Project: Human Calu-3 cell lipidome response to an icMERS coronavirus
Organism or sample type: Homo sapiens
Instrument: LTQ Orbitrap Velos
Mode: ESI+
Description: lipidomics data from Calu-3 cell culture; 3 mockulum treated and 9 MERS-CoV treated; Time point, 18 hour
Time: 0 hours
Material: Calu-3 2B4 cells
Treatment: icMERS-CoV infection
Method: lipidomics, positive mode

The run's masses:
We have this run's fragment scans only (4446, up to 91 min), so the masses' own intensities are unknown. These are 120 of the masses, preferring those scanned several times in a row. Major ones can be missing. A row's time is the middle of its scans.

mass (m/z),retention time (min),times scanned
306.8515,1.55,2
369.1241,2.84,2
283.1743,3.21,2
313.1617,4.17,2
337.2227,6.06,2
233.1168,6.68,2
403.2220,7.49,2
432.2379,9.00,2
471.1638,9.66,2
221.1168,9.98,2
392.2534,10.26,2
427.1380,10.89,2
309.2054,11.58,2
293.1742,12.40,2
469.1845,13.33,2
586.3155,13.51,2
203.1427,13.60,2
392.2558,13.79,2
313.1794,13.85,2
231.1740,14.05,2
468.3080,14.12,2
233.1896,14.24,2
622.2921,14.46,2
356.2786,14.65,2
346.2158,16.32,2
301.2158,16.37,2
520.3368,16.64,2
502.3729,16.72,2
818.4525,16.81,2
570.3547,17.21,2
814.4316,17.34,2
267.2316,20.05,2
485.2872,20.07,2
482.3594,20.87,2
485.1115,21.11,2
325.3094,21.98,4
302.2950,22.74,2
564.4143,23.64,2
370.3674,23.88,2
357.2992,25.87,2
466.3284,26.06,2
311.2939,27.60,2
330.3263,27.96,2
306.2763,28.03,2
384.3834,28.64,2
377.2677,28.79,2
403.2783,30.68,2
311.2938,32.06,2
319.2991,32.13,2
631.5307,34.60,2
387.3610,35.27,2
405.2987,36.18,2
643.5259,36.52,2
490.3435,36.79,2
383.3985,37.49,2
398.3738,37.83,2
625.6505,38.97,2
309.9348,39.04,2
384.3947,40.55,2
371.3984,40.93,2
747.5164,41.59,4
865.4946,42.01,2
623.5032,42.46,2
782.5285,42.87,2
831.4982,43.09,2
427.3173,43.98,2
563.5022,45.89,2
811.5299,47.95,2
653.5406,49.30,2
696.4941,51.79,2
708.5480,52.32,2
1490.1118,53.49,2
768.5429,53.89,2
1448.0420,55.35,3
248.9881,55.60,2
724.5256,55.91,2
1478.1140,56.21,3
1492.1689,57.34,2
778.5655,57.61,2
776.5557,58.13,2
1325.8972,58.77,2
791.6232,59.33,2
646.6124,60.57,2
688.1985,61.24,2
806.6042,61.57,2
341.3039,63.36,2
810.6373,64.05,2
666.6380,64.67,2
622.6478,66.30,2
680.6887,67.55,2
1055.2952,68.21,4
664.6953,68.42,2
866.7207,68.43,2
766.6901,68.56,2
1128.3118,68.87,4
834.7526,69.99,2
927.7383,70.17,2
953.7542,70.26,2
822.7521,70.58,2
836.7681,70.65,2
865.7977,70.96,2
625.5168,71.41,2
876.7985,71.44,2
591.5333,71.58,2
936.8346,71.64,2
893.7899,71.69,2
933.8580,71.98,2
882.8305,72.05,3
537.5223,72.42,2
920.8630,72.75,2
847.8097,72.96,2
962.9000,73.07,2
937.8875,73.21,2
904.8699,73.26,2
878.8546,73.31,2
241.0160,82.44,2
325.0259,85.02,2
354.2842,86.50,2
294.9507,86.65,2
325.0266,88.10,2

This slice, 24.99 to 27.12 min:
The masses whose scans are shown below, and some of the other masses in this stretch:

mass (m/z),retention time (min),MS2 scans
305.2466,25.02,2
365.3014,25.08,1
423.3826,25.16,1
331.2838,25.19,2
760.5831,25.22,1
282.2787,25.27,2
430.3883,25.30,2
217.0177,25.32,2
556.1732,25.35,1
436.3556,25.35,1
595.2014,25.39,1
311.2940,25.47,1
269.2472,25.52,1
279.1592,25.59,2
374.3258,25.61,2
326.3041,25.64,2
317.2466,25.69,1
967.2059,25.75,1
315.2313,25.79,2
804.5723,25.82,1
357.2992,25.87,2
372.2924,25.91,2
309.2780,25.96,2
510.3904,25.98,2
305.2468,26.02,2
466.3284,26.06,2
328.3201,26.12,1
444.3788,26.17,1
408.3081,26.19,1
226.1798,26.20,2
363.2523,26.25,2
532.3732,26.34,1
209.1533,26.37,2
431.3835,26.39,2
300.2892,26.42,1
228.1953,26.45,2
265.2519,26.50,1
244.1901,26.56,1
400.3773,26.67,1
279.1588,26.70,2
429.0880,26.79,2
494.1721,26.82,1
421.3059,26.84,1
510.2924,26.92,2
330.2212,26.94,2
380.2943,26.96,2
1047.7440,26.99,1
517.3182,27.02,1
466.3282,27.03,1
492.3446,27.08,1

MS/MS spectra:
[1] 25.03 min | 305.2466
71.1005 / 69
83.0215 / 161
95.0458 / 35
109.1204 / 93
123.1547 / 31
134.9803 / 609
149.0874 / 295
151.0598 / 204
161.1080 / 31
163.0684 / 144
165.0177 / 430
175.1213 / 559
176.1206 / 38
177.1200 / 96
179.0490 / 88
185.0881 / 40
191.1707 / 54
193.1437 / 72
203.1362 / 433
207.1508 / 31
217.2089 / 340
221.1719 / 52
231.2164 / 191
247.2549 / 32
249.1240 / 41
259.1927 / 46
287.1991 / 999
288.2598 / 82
Ion formula C20H33O2+; adduct and structure open. A better scan would help confirm this. Much of the strong signal is not assigned to this ion.

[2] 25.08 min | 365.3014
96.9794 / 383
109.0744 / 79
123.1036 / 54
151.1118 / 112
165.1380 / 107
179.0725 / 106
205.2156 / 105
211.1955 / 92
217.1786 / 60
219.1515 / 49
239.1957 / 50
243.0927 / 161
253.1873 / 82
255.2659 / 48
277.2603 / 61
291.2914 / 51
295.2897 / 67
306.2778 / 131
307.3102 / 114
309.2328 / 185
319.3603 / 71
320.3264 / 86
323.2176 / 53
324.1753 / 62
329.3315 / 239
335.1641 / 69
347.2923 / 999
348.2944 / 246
Fragments with one fitting formula: 165.1380 C10H17N2+, 151.1118 C10H15O+. No formula scored well. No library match.

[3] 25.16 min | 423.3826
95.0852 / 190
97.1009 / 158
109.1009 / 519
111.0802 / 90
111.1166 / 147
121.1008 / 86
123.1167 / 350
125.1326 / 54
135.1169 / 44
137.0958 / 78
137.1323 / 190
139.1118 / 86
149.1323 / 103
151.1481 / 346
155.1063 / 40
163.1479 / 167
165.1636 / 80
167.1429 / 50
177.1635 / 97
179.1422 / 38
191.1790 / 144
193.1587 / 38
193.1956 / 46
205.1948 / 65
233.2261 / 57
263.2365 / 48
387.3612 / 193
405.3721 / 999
Ion formula C27H51O3+; adduct and structure open. Estimated probability 0.93.
Assigned peaks: m/z 405.3721 C27H49O2+ loss of H2O; m/z 387.3612 C27H47O+ loss of 2 H2O; m/z 263.2365 C18H31O+; m/z 233.2261 C17H29+; m/z 205.1948 C15H25+; m/z 193.1956 C14H25+; m/z 191.1790 C14H23+; m/z 177.1635 C13H21+; m/z 167.1429 C11H19O+; m/z 165.1636 C12H21+; m/z 163.1479 C12H19+; m/z 155.1063 C9H15O2+; m/z 151.1481 C11H19+; m/z 149.1323 C11H17+; m/z 139.1118 C9H15O+; m/z 137.1323 C10H17+; m/z 137.0958 C9H13O+; m/z 135.1169 C10H15+; m/z 125.1326 C9H17+; m/z 123.1167 C9H15+; m/z 121.1008 C9H13+; m/z 111.1166 C8H15+; m/z 111.0802 C7H11O+; m/z 109.1009 C8H13+; m/z 97.1009 C7H13+; m/z 95.0852 C7H11+

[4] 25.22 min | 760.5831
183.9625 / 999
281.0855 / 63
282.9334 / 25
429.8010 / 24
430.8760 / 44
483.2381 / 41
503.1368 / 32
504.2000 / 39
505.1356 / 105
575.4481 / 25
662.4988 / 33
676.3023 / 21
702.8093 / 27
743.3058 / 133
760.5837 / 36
Best ion formula, uncertain: C42H83NO8P+. A better scan would help confirm this.

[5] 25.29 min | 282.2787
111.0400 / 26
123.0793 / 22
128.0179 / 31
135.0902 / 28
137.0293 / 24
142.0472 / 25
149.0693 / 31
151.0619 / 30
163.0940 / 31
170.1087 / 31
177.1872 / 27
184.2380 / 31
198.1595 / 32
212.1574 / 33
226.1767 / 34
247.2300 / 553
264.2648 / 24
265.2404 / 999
Ion formula C18H36NO+; adduct and structure open. A better scan would help confirm this.

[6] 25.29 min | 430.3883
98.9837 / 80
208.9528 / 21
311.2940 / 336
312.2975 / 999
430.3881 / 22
Best ion formula, uncertain: C25H52NO4+. A better scan would help confirm this. Much of the strong signal is not assigned to this ion.

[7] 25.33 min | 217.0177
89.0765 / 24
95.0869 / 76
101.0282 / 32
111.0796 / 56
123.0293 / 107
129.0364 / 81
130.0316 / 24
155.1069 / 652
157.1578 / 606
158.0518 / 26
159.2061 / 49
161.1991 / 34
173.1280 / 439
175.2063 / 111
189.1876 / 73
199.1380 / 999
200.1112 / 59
No formula scored well. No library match.

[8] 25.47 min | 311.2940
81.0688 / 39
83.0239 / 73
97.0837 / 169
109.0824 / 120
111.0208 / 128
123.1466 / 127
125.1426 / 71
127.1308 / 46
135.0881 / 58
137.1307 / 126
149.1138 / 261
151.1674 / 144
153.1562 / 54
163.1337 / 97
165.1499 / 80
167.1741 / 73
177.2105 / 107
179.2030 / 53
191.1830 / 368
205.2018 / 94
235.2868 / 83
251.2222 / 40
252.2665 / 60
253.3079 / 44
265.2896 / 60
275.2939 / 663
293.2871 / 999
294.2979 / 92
Best ion formula, uncertain: C20H39O2+.

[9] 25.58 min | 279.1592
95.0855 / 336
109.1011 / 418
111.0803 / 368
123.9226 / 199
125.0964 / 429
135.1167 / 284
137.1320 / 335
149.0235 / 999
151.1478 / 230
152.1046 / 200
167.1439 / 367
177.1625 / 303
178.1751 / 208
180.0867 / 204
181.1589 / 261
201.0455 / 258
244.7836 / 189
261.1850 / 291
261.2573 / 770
Ion formula C16H23O4+; adduct and structure open. A better scan would help confirm this. Estimated probability 0.90.
Assigned peaks: m/z 181.1589 C12H21O+ loss of C4H2O3; m/z 177.1625 C13H21+; m/z 151.1478 C11H19+; m/z 149.0235 C8H5O3+; m/z 137.1320 C10H17+; m/z 135.1167 C10H15+; m/z 125.0964 C8H13O+; m/z 111.0803 C7H11O+; m/z 109.1011 C8H13+; m/z 95.0855 C7H11+
Possible structures for C16H22O4 [M+H]+ (probability): 6% Octyl hydrogen phthalate, CCCCCCCCOC(=O)c1ccccc1C(=O)O; 3% Diisobutyl phthalate, CC(C)COC(=O)c1ccccc1C(=O)OCC(C)C; 3% Dibutyl phthalate, CCCCOC(=O)c1ccccc1C(=O)OCCCC; 88% other

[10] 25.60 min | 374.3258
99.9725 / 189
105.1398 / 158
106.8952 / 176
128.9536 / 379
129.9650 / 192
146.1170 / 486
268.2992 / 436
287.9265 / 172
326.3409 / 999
Best ion formula, uncertain: C21H44NO4+.

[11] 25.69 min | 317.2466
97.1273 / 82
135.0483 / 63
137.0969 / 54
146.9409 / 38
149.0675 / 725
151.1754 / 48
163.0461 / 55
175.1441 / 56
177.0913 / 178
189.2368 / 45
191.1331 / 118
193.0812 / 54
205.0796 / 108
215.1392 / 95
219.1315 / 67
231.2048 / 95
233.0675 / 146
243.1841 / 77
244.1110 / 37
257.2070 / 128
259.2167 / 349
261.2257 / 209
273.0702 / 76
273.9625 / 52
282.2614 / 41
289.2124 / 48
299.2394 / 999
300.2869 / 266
Best ion formula, uncertain: C21H33O2+.

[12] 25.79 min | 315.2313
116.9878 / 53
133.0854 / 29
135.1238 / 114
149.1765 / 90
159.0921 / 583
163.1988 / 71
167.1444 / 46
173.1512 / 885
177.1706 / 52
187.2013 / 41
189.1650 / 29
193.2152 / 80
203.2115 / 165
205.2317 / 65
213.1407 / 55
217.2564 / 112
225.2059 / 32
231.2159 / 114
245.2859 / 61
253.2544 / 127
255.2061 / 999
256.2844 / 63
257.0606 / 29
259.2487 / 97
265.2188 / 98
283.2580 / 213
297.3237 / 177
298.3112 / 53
Ion formula C21H31O2+; adduct and structure open. A better scan would help confirm this. Much of the strong signal is not assigned to this ion.

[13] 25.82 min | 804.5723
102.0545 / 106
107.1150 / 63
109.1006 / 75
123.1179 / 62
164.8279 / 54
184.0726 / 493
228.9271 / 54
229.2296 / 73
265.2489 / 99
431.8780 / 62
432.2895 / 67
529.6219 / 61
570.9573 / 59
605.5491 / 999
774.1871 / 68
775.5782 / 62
Ion C43H83NO10P+, likely [M+H]+ of C43H82NO10P; structure open. A better scan would help confirm this. Estimated probability 0.91.
Assigned peaks: m/z 605.5491 C39H73O4+; m/z 432.2895 C29H38NO2+; m/z 184.0726 C5H15NO4P+; m/z 109.1006 C8H13+; m/z 102.0545 C4H8NO2+
Possible structures for C43H82NO10P [M+H]+ (probability): 28% CCCCCCCCC=CCCCCCCCC(=O)OC(COC(=O)CCCCCCCCCCCCCCCCC)COP(=O)(O)OCCNCC(=O)O; 10% PT(18:0/18:1(9Z)), CCCCCCCCC=CCCCCCCCC(=O)OC(COC(=O)CCCCCCCCCCCCCCCCC)COP(=O)(O)OC(C)C(N)C(=O)O; 3% CCCCCCCCC=CCCCCCCCC(=O)OC(COC(=O)CCCCCCCCCCCCCCCCC)COP(=O)(O)OCC(NC)C(=O)O; 59% other

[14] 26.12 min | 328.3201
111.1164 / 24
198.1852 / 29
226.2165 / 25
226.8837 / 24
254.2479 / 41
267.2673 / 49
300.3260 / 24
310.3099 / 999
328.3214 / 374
Tentatively NAE 18:0, CCCCCCCCCCCCCCCCCC(=O)NCCO or a related isomer (C20H41NO2, [M+H]+). Estimated probability 0.57.
Assigned peaks: m/z 328.3214 C20H42NO2+ (precursor); m/z 310.3099 C20H40NO+ loss of H2O; m/z 267.2673 C18H35O+ loss of C2H7NO; m/z 254.2479 C16H32NO+ loss of C4H10O
Possible structures for C20H41NO2 [M+H]+ (probability): 17% NAE 18:0, CCCCCCCCCCCCCCCCCC(=O)NCCO; 7% N-(hydroxymethyl)-N-methyloctadecanamide, CCCCCCCCCCCCCCCCCC(=O)N(C)CO; 76% other

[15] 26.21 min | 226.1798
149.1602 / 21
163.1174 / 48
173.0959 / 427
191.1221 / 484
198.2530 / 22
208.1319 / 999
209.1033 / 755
Ion formula C13H24NO2+; adduct and structure open. A better scan would help confirm this. Much of the strong signal is not assigned to this ion.

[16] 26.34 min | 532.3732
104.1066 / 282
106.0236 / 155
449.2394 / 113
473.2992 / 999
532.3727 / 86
Tentatively the lipid LPC O-18:0 (C26H56NO6P, [M+Na]+). This ion alone may not settle the call. Estimated probability 0.62.
Assigned peaks: m/z 532.3727 C26H56NNaO6P+ (precursor); m/z 473.2992 C23H47NaO6P+ loss of C3H9N; m/z 104.1066 C5H14NO+

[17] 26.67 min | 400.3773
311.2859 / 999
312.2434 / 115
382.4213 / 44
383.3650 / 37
Ion formula C24H50NO3+; adduct and structure open. Much of the strong signal is not assigned to this ion.

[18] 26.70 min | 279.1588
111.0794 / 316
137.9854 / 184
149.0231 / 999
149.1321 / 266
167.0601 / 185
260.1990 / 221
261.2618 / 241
Ion C16H23O4+, likely [M+H]+ of C16H22O4; structure open. Estimated probability 0.70.
Assigned peaks: m/z 149.1321 C11H17+; m/z 149.0231 C8H5O3+; m/z 111.0794 C7H11O+
Possible structures for C16H22O4 [M+H]+ (probability): 15% Octyl hydrogen phthalate, CCCCCCCCOC(=O)c1ccccc1C(=O)O; 4% Diisobutyl phthalate, CC(C)COC(=O)c1ccccc1C(=O)OCC(C)C; 4% Dibutyl phthalate, CCCCOC(=O)c1ccccc1C(=O)OCCCC; 77% other

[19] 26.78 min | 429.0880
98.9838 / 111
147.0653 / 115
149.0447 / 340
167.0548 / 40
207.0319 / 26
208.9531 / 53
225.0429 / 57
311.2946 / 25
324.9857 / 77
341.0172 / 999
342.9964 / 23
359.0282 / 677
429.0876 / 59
Reads as siloxane background ion. Estimated probability 0.95.

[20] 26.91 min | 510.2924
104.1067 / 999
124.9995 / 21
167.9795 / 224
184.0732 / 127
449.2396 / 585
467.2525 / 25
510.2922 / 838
Fragments with one fitting formula: 104.1067 C5H14NO+. Tentative formulas, best first: C27H41N3NaO5+ 0.12. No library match.

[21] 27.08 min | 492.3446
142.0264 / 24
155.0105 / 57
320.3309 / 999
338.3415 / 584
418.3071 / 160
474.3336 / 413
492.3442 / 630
[M+H]+ of LPE O-20:2, C25H50NO6P. Estimated probability 0.91.
Assigned peaks: m/z 492.3442 C25H51NO6P+ (precursor); m/z 474.3336 C25H49NO5P+ loss of H2O; m/z 418.3071 C22H45NO4P+ loss of C3H6O2; m/z 338.3415 C22H44NO+; m/z 320.3309 C22H42N+; m/z 155.0105 C3H8O5P+

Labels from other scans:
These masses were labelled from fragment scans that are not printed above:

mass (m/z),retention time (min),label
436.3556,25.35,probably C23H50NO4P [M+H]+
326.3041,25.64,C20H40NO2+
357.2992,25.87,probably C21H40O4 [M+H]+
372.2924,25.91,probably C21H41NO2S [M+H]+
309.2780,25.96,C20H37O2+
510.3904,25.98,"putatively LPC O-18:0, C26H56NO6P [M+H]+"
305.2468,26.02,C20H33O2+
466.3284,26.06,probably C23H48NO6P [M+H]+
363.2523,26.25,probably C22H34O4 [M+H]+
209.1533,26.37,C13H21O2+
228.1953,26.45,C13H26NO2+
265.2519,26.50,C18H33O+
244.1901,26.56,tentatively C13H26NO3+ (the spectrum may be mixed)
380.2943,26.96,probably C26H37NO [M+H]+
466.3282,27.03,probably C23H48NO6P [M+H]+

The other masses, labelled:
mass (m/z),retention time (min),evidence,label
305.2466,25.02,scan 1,probably C20H33O2+ (the spectrum may be mixed)
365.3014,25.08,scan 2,unknown
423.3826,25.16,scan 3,C27H51O3+
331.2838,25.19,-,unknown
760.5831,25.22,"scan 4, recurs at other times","tentatively C42H83NO8P+ (perhaps background, or a peak's tail)"
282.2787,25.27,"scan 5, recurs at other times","probably C18H36NO+ (perhaps background, or a peak's tail)"
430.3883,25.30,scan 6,tentatively C25H52NO4+ (the spectrum may be mixed)
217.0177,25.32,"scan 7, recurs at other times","unknown (perhaps background, or a peak's tail)"
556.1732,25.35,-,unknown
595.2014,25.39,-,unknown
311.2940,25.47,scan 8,tentatively C20H39O2+
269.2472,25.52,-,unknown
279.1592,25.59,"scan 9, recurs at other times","probably C16H23O4+ (perhaps background, or a peak's tail)"
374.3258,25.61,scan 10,tentatively C21H44NO4+
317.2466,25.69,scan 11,tentatively C21H33O2+
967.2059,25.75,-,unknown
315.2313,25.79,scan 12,probably C21H31O2+ (the spectrum may be mixed)
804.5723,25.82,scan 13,probably C43H82NO10P [M+H]+
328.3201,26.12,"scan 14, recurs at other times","tentatively NAE 18:0 or an isomer, C20H41NO2 [M+H]+ (perhaps background, or a peak's tail)"
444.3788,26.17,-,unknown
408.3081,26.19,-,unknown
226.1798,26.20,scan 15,probably C13H24NO2+ (the spectrum may be mixed)
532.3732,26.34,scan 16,"tentatively LPC O-18:0, C26H56NO6P [M+Na]+"
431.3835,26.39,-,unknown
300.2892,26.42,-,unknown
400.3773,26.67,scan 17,probably C24H50NO3+ (the spectrum may be mixed)
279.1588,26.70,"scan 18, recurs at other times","probably C16H22O4 [M+H]+ (perhaps background, or a peak's tail)"
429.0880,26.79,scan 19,probably a siloxane background ion
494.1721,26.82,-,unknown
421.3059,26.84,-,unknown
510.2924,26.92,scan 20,unknown
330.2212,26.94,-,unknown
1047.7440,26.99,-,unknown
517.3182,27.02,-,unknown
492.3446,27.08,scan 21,"LPE O-20:2, C25H50NO6P [M+H]+"